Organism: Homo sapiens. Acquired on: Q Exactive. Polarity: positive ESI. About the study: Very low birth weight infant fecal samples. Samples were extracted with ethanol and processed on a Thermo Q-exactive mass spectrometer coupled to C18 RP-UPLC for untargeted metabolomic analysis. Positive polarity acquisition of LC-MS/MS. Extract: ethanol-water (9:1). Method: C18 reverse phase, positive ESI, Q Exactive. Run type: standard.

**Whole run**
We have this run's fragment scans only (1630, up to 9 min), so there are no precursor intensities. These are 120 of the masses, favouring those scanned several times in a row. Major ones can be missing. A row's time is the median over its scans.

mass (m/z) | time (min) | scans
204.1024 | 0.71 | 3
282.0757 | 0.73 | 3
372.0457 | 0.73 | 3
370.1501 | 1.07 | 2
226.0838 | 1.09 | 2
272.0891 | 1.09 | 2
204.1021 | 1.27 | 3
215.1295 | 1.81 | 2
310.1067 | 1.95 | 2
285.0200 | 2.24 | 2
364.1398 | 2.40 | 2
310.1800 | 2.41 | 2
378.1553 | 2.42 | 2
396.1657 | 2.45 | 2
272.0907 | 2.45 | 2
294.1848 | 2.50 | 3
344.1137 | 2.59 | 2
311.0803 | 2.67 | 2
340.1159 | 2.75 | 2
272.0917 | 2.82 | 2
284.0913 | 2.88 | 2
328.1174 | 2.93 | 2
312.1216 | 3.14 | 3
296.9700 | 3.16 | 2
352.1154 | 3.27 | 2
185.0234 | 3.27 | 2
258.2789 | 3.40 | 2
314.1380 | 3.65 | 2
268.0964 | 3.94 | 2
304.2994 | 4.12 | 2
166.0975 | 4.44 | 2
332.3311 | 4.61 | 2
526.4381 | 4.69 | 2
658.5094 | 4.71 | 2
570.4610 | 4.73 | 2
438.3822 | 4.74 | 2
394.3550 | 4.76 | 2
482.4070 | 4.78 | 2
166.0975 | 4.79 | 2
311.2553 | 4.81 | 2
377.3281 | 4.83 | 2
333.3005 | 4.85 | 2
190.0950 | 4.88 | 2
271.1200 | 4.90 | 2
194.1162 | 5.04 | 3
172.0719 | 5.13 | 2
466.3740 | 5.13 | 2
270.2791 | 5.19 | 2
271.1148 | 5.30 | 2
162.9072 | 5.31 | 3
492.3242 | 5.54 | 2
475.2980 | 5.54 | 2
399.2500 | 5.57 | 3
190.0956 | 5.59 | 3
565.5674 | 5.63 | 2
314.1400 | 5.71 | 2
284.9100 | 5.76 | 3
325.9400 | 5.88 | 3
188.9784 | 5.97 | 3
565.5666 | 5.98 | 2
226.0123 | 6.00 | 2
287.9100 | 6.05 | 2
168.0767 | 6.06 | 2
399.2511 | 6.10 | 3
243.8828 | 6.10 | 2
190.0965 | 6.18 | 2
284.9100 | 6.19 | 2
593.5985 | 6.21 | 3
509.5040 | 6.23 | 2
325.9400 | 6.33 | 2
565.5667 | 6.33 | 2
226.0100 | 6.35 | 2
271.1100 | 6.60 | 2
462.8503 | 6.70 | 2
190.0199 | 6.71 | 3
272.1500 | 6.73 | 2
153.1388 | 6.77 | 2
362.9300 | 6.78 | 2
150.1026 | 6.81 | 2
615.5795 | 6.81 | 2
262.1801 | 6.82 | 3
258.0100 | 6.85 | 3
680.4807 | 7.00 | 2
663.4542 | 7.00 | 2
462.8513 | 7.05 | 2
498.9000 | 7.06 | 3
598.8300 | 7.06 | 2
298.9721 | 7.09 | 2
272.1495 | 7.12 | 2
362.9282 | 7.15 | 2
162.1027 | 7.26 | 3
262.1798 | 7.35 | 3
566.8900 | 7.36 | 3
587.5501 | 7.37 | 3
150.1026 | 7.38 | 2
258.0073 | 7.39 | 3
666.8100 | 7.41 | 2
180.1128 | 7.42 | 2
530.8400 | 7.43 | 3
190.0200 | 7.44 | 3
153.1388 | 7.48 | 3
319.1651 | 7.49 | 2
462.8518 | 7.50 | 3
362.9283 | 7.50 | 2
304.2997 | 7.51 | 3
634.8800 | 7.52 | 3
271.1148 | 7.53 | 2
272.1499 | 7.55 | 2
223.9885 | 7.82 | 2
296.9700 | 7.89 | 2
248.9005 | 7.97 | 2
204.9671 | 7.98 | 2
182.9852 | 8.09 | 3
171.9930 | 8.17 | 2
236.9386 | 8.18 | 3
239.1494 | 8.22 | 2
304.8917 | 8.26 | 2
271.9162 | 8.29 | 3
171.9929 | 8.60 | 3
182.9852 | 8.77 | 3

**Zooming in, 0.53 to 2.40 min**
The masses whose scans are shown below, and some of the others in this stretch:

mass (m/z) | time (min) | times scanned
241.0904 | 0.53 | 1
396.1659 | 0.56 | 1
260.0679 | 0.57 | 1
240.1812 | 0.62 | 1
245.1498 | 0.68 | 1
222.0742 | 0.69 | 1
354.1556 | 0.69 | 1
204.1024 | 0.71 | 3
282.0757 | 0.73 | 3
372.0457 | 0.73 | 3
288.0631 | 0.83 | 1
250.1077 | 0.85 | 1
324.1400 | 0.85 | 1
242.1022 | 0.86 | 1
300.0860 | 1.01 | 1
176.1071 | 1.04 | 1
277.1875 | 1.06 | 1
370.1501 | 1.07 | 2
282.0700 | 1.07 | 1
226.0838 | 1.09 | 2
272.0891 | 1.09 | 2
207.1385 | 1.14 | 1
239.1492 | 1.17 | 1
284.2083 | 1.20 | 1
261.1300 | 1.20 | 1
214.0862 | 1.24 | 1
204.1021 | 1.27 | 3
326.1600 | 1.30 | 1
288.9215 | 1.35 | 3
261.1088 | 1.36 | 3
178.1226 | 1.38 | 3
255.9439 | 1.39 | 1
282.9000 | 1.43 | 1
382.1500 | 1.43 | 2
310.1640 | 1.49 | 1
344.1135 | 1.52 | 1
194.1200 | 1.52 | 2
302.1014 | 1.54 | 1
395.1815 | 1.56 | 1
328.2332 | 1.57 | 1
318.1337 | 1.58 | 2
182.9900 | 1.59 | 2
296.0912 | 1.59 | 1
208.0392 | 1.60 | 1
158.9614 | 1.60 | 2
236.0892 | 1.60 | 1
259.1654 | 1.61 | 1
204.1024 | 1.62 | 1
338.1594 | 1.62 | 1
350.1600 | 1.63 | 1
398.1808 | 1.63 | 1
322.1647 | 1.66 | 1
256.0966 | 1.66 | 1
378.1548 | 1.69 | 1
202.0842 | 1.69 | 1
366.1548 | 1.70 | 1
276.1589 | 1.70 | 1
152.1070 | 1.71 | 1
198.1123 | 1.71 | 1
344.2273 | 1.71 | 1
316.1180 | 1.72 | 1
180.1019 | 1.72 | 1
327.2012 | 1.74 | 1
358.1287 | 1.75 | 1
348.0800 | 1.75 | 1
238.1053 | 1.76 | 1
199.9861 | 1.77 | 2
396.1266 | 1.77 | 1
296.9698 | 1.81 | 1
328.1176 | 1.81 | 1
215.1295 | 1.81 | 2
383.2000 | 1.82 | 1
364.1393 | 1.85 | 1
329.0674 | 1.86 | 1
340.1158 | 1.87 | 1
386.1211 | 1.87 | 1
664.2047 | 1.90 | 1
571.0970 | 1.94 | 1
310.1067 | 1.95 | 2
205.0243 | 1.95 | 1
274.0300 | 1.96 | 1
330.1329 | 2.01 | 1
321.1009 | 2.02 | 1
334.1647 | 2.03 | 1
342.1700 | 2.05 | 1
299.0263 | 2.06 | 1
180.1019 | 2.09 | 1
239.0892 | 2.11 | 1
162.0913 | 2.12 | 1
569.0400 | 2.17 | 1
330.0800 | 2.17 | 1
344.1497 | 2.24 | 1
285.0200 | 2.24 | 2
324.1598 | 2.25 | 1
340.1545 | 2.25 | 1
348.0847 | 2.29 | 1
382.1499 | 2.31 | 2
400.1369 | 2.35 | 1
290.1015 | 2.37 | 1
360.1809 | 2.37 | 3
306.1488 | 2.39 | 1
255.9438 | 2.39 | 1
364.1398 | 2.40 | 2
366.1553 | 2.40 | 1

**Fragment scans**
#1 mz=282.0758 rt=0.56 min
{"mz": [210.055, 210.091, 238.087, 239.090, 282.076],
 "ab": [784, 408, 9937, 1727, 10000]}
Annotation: C16H12NO4+; most likely C16H11NO4 as [M+H]+. No structure assigned.
Peak formulas, by exact mass:
- 210.055 C13H8NO2+
- 210.091 C14H12NO+
- 238.087 C15H12NO2+
- 282.076 C16H12NO4+ precursor

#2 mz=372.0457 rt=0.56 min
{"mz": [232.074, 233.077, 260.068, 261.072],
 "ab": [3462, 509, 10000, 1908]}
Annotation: Tentative formulas, best first: C10H19N3O6PS2+ 0.11.

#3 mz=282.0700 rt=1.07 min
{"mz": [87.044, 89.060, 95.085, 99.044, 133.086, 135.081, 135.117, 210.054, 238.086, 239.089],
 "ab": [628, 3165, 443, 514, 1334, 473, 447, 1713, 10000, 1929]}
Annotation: Low-mass fragments fit 89.060 C4H9O2+, 87.044 C4H7O2+.

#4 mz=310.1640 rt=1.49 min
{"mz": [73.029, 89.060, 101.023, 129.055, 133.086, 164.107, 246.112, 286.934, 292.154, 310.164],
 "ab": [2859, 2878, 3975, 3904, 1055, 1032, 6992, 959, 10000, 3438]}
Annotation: Ion formula probably C16H24NO5+.
Peak formulas, by exact mass:
- 73.029 C3H5O2+
- 89.060 C4H9O2+
- 101.023 C4H5O3+
- 129.055 C6H9O3+
- 133.086 C6H13O3+
- 164.107 C10H14NO+
- 246.112 C14H16NO3+
- 292.154 C16H22NO4+
- 310.164 C16H24NO5+ precursor

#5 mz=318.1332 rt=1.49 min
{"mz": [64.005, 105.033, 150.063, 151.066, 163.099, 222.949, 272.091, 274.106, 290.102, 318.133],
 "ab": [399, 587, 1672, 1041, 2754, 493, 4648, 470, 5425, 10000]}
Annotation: C17H20NO5+; most likely C17H19NO5 as [M+H]+. No structure assigned. A better scan would help confirm this.
Peak formulas, by exact mass:
- 105.033 C7H5O+
- 272.091 C15H14NO4+
- 274.106 C15H16NO4+
- 290.102 C15H16NO5+
- 318.133 C17H20NO5+ precursor

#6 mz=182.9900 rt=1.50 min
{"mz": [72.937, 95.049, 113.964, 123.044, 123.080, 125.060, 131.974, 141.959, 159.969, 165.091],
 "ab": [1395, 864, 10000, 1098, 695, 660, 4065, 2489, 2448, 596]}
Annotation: Likely inorganic or metal-containing ion. A better scan would help confirm this.

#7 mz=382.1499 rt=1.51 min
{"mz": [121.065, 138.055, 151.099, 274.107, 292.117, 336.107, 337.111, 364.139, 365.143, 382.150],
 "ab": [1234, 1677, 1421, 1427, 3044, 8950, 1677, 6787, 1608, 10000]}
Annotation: C18H24NO8+; most likely C18H23NO8 as [M+H]+. No structure assigned.
Peak formulas, by exact mass:
- 121.065 C8H9O+
- 138.055 C7H8NO2+
- 274.107 C15H16NO4+
- 292.117 C15H18NO5+
- 336.107 C16H18NO7+
- 364.139 C18H22NO7+
- 382.150 C18H24NO8+ precursor

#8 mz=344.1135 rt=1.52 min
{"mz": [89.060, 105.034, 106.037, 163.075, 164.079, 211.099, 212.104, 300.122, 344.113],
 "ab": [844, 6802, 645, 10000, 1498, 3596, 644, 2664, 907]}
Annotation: Losses from the precursor: CO2 to 300.122. Low-mass fragments fit 89.060 C4H9O2+.

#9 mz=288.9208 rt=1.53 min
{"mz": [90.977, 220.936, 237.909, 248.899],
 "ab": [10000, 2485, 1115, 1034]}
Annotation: Likely inorganic or metal-containing ion.

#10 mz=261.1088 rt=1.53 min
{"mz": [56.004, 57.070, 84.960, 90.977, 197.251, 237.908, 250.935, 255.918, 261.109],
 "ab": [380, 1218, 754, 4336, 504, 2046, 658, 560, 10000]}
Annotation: Ion formula probably C13H18NaO4+. This ion alone may not settle the call.

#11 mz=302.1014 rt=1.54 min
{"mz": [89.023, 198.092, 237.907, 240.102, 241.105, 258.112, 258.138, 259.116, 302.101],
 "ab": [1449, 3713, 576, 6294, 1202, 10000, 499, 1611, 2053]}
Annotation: Losses from the precursor: CO2 to 258.112. Tentative formulas, best first: C16H16NO5+ 0.67. If right, neutral C16H15NO5, [M+H]+. Under C16H16NO5+: fragment formulas: 258.112 C15H16NO3+, 240.102 C15H14NO2+, 198.092 C13H12NO+, 89.023 C3H5O3+.

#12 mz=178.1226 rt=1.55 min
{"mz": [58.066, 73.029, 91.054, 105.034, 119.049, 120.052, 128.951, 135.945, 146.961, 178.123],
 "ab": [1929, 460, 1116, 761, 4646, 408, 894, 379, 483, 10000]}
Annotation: C11H16NO+; most likely C11H16NO as [M]+. No structure assigned.
Structure candidates for C11H16NO [M]+, most likely first:
- 53% trimethyl(phenacyl)azanium, C[N+](C)(C)CC(=O)c1ccccc1
- 47% none of these
Peak formulas, by exact mass:
- 58.066 C3H8N+
- 91.054 C7H7+
- 105.034 C7H5O+
- 119.049 C8H7O+
- 178.123 C11H16NO+ precursor

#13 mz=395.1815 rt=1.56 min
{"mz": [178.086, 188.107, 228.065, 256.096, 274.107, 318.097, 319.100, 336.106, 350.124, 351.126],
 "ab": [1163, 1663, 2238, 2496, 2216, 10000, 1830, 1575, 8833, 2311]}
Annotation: Losses from the precursor: C2H7N to 350.124, C3H9N to 336.106. Tentative formulas, best first: C19H27N2O7+ 0.21.

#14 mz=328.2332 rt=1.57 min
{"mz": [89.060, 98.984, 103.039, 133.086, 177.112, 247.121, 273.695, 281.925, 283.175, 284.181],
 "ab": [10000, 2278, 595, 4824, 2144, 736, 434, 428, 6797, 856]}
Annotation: Tentatively CCOCCOCCOCCOCCOCCOCCO (C14H30O7, [M+NH4]+). Class: Organooxygen compounds.
Structure candidates for C14H30O7 [M+NH4]+, most likely first:
- 61% CCOCCOCCOCCOCCOCCOCCO
- 39% none of these
Peak formulas, by exact mass:
- 89.060 C4H9O2+
- 103.039 C4H7O3+
- 133.086 C6H13O3+
- 177.112 C8H17O4+
- 283.175 C12H27O7+

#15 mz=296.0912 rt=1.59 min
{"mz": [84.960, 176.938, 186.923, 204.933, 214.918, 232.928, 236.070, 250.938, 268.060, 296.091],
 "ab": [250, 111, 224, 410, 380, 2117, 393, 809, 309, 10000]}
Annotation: Likely inorganic or metal-containing ion.

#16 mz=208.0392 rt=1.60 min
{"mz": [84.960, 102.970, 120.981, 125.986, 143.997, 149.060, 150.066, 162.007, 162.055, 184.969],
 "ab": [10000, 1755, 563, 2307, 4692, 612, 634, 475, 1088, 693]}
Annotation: Probably not a sample metabolite as such: calcium adduct ion, CaC7H10N3O2+.

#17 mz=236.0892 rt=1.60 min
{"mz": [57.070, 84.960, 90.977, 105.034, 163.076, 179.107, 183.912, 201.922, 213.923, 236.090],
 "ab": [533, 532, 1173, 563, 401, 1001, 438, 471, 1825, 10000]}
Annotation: The ion is C10H15NNaO4+. This ion alone may not settle the call.

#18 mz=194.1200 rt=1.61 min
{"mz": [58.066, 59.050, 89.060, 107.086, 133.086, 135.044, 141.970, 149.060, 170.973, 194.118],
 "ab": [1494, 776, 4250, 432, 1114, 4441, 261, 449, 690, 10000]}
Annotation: C11H16NO2+; most likely C11H15NO2 as [M+H]+. No structure assigned.
Peak formulas, by exact mass:
- 58.066 C3H8N+
- 59.050 C3H7O+
- 107.086 C8H11+
- 135.044 C8H7O2+
- 149.060 C9H9O2+
- 194.118 C11H16NO2+ precursor

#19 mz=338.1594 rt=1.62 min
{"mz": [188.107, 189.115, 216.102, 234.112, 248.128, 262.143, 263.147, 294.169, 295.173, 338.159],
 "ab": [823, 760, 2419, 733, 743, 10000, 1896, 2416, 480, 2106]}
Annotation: Ion formula probably C17H24NO6+.
Peak formulas, by exact mass:
- 188.107 C12H14NO+
- 216.102 C13H14NO2+
- 234.112 C13H16NO3+
- 248.128 C14H18NO3+
- 262.143 C15H20NO3+
- 294.169 C16H24NO4+
- 338.159 C17H24NO6+ precursor

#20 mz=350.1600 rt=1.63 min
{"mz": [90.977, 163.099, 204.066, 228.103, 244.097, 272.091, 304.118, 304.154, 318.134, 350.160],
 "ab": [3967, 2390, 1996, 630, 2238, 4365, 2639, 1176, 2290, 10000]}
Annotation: C18H24NO6+; most likely C18H23NO6 as [M+H]+. No structure assigned.
Structure candidates for C18H23NO6 [M+H]+, most likely first:
- 29% CCOC(=O)C1(C#N)C(c2ccccc2)C(OC)(OC)C1(OC)OC
- 71% none of these
Peak formulas, by exact mass:
- 204.066 C11H10NO3+
- 228.103 C14H14NO2+
- 244.097 C14H14NO3+
- 272.091 C15H14NO4+
- 304.118 C16H18NO5+
- 304.154 C17H22NO4+
- 318.134 C17H20NO5+
- 350.160 C18H24NO6+ precursor

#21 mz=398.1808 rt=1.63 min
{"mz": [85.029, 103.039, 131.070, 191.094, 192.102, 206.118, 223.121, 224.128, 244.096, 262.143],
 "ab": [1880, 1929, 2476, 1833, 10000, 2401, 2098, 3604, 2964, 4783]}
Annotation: Ion formula probably C19H28NO8+. A better scan would help confirm this.
Peak formulas, by exact mass:
- 85.029 C4H5O2+
- 103.039 C4H7O3+
- 131.070 C6H11O3+
- 192.102 C11H14NO2+
- 206.118 C12H16NO2+
- 224.128 C12H18NO3+
- 262.143 C15H20NO3+

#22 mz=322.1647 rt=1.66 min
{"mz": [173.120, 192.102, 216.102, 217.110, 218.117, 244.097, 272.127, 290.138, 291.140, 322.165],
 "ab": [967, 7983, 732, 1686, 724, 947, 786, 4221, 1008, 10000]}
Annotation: Ion formula probably C17H24NO5+.
Peak formulas, by exact mass:
- 192.102 C11H14NO2+
- 216.102 C13H14NO2+
- 218.117 C13H16NO2+
- 244.097 C14H14NO3+
- 272.127 C16H18NO3+
- 290.138 C16H20NO4+
- 322.165 C17H24NO5+ precursor

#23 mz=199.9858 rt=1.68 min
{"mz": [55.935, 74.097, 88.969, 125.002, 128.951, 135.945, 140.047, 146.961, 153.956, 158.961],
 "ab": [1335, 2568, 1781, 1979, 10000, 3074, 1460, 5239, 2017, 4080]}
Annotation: Likely inorganic or metal-containing ion.

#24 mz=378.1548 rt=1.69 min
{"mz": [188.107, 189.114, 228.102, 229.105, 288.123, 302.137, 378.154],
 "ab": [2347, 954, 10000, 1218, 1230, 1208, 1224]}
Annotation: Tentative formulas, best first: C17H25NNaO7+ 0.10.

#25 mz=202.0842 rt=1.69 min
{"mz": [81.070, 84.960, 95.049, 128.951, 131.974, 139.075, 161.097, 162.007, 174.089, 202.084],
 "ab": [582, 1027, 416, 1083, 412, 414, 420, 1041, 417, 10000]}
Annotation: The ion is C10H13NNaO2+. This ion alone may not settle the call.

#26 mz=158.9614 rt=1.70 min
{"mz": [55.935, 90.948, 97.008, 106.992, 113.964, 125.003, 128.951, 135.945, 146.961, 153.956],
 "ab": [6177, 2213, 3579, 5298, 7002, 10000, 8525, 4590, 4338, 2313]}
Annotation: Likely salt cluster ion.

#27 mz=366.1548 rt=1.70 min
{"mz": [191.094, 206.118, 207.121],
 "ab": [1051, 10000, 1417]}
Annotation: Ion formula probably C18H24NO7+.
Peak formulas, by exact mass:
- 206.118 C12H16NO2+

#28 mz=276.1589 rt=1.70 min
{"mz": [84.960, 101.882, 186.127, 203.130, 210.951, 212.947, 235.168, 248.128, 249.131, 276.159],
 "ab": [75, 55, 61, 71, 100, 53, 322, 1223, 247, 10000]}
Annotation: Ion formula probably C16H22NO3+.
Peak formulas, by exact mass:
- 186.127 C13H16N+
- 248.128 C14H18NO3+
- 276.159 C16H22NO3+ precursor

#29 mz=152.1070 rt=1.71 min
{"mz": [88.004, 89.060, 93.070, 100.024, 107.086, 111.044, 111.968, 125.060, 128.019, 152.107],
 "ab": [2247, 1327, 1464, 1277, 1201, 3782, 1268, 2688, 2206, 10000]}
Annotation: Ion formula probably C9H14NO+. Much of the strong signal is not assigned to this ion.

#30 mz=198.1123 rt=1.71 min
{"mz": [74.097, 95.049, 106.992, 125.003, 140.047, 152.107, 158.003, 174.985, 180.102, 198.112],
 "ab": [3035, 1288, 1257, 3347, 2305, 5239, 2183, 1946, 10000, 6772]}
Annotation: C10H16NO3+; most likely C10H15NO3 as [M+H]+. No structure assigned.
Peak formulas, by exact mass:
- 74.097 C4H12N+
- 95.049 C6H7O+
- 152.107 C9H14NO+
- 180.102 C10H14NO2+
- 198.112 C10H16NO3+ precursor

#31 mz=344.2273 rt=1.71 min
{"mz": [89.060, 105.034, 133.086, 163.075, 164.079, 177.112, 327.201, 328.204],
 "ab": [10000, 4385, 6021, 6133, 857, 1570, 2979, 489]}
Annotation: [M+NH4]+ of C14H30O8, probably heptaethylene glycol, OCCOCCOCCOCCOCCOCCOCCO. Class: Organooxygen compounds.
Structure candidates for C14H30O8 [M+NH4]+, most likely first:
- 89% heptaethylene glycol, OCCOCCOCCOCCOCCOCCOCCO
- 11% none of these
Peak formulas, by exact mass:
- 89.060 C4H9O2+
- 105.034 C7H5O+
- 133.086 C6H13O3+
- 163.075 C10H11O2+
- 177.112 C8H17O4+
- 327.201 C14H31O8+

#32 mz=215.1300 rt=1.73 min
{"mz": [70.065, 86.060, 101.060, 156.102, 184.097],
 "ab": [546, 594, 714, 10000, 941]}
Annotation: Ion formula probably C12H15N4+. A better scan would help confirm this. Much of the strong signal is not assigned to this ion.

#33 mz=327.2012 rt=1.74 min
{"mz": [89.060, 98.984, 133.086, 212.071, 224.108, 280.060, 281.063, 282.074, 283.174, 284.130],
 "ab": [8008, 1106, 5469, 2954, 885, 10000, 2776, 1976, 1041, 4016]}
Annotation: Appears at about the same time as scan 31, and together they fit one molecule, C14H30O8, as [M+NH4]+ there and [M+H]+ here. That would make the ion C14H31O8+.

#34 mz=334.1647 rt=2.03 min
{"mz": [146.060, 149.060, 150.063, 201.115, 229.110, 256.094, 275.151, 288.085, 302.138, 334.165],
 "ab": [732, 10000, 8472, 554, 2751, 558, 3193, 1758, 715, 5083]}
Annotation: Ion formula probably C18H24NO5+.
Peak formulas, by exact mass:
- 146.060 C9H8NO+
- 149.060 C9H9O2+
- 302.138 C17H20NO4+
- 334.165 C18H24NO5+ precursor

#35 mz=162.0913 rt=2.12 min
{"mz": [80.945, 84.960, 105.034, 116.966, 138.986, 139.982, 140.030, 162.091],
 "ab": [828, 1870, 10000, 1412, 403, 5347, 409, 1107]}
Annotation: The ion is C10H12NO+.
Peak formulas, by exact mass:
- 105.034 C7H5O+
- 162.091 C10H12NO+ precursor

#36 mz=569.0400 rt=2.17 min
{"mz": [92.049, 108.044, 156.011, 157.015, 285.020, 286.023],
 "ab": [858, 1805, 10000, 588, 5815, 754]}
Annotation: The ion is C20H19Cl2N8O4S2+. Class: Benzene and substituted derivatives.
Peak formulas, by exact mass:
- 92.049 C6H6N+
- 108.044 C6H6NO+

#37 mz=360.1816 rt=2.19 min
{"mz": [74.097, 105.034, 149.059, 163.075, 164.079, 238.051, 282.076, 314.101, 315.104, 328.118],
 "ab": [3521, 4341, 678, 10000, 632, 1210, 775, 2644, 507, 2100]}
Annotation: The ion is C20H26NO5+. Class: Benzene and substituted derivatives.
Peak formulas, by exact mass:
- 105.034 C7H5O+
- 149.059 C9H9O2+
- 163.075 C10H11O2+

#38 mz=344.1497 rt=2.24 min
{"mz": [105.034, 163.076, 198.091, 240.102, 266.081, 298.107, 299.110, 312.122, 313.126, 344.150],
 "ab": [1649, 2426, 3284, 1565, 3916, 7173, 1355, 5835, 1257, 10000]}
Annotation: C19H22NO5+; most likely C19H21NO5 as [M+H]+. No structure assigned.
Peak formulas, by exact mass:
- 105.034 C7H5O+
- 163.076 C10H11O2+
- 198.091 C13H12NO+
- 240.102 C15H14NO2+
- 266.081 C16H12NO3+
- 298.107 C17H16NO4+
- 312.122 C18H18NO4+
- 344.150 C19H22NO5+ precursor

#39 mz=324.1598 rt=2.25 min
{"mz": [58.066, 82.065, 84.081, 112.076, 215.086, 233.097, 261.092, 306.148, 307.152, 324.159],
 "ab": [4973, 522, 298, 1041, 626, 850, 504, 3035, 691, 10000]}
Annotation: C20H22NO3+; most likely C20H21NO3 as [M+H]+. No structure assigned.
Peak formulas, by exact mass:
- 58.066 C3H8N+
- 82.065 C5H8N+
- 84.081 C5H10N+
- 112.076 C6H10NO+
- 215.086 C17H11+
- 233.097 C17H13O+
- 261.092 C18H13O2+
- 306.148 C20H20NO2+
- 324.159 C20H22NO3+ precursor

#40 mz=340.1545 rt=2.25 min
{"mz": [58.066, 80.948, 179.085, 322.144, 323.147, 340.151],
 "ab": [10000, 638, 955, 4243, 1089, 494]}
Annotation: The ion is C20H22NO4+.
Peak formulas, by exact mass:
- 58.066 C3H8N+
- 179.085 C14H11+
- 322.144 C20H20NO3+
- 340.151 C20H22NO4+ precursor

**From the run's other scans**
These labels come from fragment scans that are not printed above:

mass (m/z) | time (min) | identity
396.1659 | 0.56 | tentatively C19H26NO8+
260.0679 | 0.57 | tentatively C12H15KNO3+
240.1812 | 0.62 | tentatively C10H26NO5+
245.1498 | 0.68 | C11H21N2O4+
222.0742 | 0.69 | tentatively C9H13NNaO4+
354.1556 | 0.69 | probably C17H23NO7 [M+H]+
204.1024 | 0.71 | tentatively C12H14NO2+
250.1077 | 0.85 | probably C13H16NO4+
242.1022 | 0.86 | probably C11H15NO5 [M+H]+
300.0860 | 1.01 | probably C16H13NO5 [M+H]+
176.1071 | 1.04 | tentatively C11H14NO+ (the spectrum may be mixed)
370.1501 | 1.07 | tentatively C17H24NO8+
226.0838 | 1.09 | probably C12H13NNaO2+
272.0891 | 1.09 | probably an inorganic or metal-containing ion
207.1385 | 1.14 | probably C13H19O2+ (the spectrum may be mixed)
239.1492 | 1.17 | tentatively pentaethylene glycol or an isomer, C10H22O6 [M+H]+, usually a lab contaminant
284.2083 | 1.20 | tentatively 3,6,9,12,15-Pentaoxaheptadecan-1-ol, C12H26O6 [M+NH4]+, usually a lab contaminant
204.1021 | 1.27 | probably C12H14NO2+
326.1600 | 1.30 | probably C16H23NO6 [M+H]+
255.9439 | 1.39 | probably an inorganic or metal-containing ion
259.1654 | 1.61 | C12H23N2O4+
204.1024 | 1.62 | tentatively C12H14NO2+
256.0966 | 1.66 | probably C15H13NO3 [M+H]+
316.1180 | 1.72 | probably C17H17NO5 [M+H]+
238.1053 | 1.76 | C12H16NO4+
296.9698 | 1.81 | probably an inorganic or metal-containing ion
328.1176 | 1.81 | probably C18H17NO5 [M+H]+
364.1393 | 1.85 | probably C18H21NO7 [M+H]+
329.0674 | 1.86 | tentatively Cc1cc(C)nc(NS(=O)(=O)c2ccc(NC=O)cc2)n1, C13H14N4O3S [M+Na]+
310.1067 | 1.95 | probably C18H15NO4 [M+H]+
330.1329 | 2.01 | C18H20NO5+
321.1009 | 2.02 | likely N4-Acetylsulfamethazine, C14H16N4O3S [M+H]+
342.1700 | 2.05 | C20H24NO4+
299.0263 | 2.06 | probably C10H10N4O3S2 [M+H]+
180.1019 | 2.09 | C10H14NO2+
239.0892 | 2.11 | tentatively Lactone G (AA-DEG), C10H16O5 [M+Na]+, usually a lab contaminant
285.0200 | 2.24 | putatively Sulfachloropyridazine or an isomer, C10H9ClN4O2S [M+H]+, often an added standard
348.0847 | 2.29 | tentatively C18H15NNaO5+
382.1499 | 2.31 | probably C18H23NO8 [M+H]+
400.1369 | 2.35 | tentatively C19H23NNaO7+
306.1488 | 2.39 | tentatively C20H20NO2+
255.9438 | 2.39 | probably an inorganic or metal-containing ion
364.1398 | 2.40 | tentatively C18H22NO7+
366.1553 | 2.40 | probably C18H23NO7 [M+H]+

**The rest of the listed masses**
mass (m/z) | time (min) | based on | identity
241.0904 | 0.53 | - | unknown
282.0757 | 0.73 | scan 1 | probably C16H11NO4 [M+H]+
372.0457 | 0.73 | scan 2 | unknown
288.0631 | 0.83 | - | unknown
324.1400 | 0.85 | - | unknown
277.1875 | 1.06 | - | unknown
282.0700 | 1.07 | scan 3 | unknown
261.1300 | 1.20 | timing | probably [M+Na]+ of the molecule that gives 239.1492 (tentatively pentaethylene glycol or an isomer), usually a lab contaminant
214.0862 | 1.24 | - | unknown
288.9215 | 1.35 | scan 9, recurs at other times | probably an inorganic or metal-containing ion (perhaps background, or a peak's tail)
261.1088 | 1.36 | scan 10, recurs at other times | tentatively C13H18NaO4+ (perhaps background, or a peak's tail)
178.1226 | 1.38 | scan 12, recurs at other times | probably C11H16NO [M]+ (perhaps background, or a peak's tail)
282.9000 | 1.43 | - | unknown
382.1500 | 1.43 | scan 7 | probably C18H23NO8 [M+H]+
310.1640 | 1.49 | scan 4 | tentatively C16H24NO5+
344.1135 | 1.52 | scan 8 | unknown
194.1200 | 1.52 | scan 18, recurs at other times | probably C11H15NO2 [M+H]+ (perhaps background, or a peak's tail)
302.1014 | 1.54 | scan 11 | unknown
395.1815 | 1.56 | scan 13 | unknown
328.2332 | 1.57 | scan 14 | tentatively CCOCCOCCOCCOCCOCCOCCO, C14H30O7 [M+NH4]+, usually a lab contaminant
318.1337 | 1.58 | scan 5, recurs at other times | probably C17H19NO5 [M+H]+ (perhaps background, or a peak's tail)
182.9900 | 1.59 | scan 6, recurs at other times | probably an inorganic or metal-containing ion (perhaps background, or a peak's tail)
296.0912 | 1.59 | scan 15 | probably an inorganic or metal-containing ion
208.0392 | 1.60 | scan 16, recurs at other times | probably a calcium adduct ion (perhaps background, or a peak's tail)
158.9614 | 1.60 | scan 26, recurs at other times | probably a salt cluster ion (perhaps background, or a peak's tail)
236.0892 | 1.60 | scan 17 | probably C10H15NNaO4+
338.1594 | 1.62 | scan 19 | tentatively C17H24NO6+
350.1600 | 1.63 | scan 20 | probably C18H23NO6 [M+H]+
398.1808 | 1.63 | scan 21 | tentatively C19H28NO8+
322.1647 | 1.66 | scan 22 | tentatively C17H24NO5+
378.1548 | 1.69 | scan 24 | unknown
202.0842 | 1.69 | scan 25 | probably C10H13NNaO2+
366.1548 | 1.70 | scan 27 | tentatively C18H24NO7+
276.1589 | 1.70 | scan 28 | tentatively C16H22NO3+
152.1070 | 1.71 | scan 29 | tentatively C9H14NO+ (the spectrum may be mixed)
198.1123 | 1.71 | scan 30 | probably C10H15NO3 [M+H]+
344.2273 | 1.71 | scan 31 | likely heptaethylene glycol, C14H30O8 [M+NH4]+, usually a lab contaminant
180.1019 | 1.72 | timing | probably [M+H-H2O]+ of the molecule that gives 198.1123 (C10H15NO3)
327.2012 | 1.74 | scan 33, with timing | probably [M+H]+ of the molecule that gives 344.2273 (likely heptaethylene glycol), usually a lab contaminant
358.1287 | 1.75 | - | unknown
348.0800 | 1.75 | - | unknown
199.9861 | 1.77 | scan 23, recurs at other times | probably an inorganic or metal-containing ion (perhaps background, or a peak's tail)
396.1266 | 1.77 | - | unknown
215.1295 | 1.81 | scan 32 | tentatively C12H15N4+ (the spectrum may be mixed)
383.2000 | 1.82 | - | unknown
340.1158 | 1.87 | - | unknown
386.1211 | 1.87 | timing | probably [M+Na]+ of the molecule that gives 364.1393 (C18H21NO7)
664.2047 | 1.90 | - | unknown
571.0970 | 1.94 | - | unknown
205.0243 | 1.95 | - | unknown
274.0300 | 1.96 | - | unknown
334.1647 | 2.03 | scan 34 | tentatively C18H24NO5+
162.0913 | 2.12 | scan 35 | C10H12NO+
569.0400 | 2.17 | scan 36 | C20H19Cl2N8O4S2+
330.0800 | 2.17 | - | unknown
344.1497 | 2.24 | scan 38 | probably C19H21NO5 [M+H]+
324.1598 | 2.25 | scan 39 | probably C20H21NO3 [M+H]+
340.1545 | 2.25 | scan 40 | C20H22NO4+
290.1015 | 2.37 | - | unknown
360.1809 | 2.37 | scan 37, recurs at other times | C20H26NO5+ (perhaps background, or a peak's tail)

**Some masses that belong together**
- At 1.17 min, 2 masses probably come from one molecule, tentatively pentaethylene glycol or an isomer (C10H22O6), usually a lab contaminant: 239.1492 [M+H]+ and 261.1300 [M+Na]+.
- At 1.71 min, 2 masses probably come from one molecule, C10H15NO3: 198.1123 [M+H]+ and 180.1019 [M+H-H2O]+.
- At 1.71 min, 2 masses probably come from one molecule, likely heptaethylene glycol (C14H30O8), usually a lab contaminant: 344.2273 [M+NH4]+ and 327.2012 [M+H]+.
- At 1.85 min, 2 masses probably come from one molecule, C18H21NO7: 364.1393 [M+H]+ and 386.1211 [M+Na]+.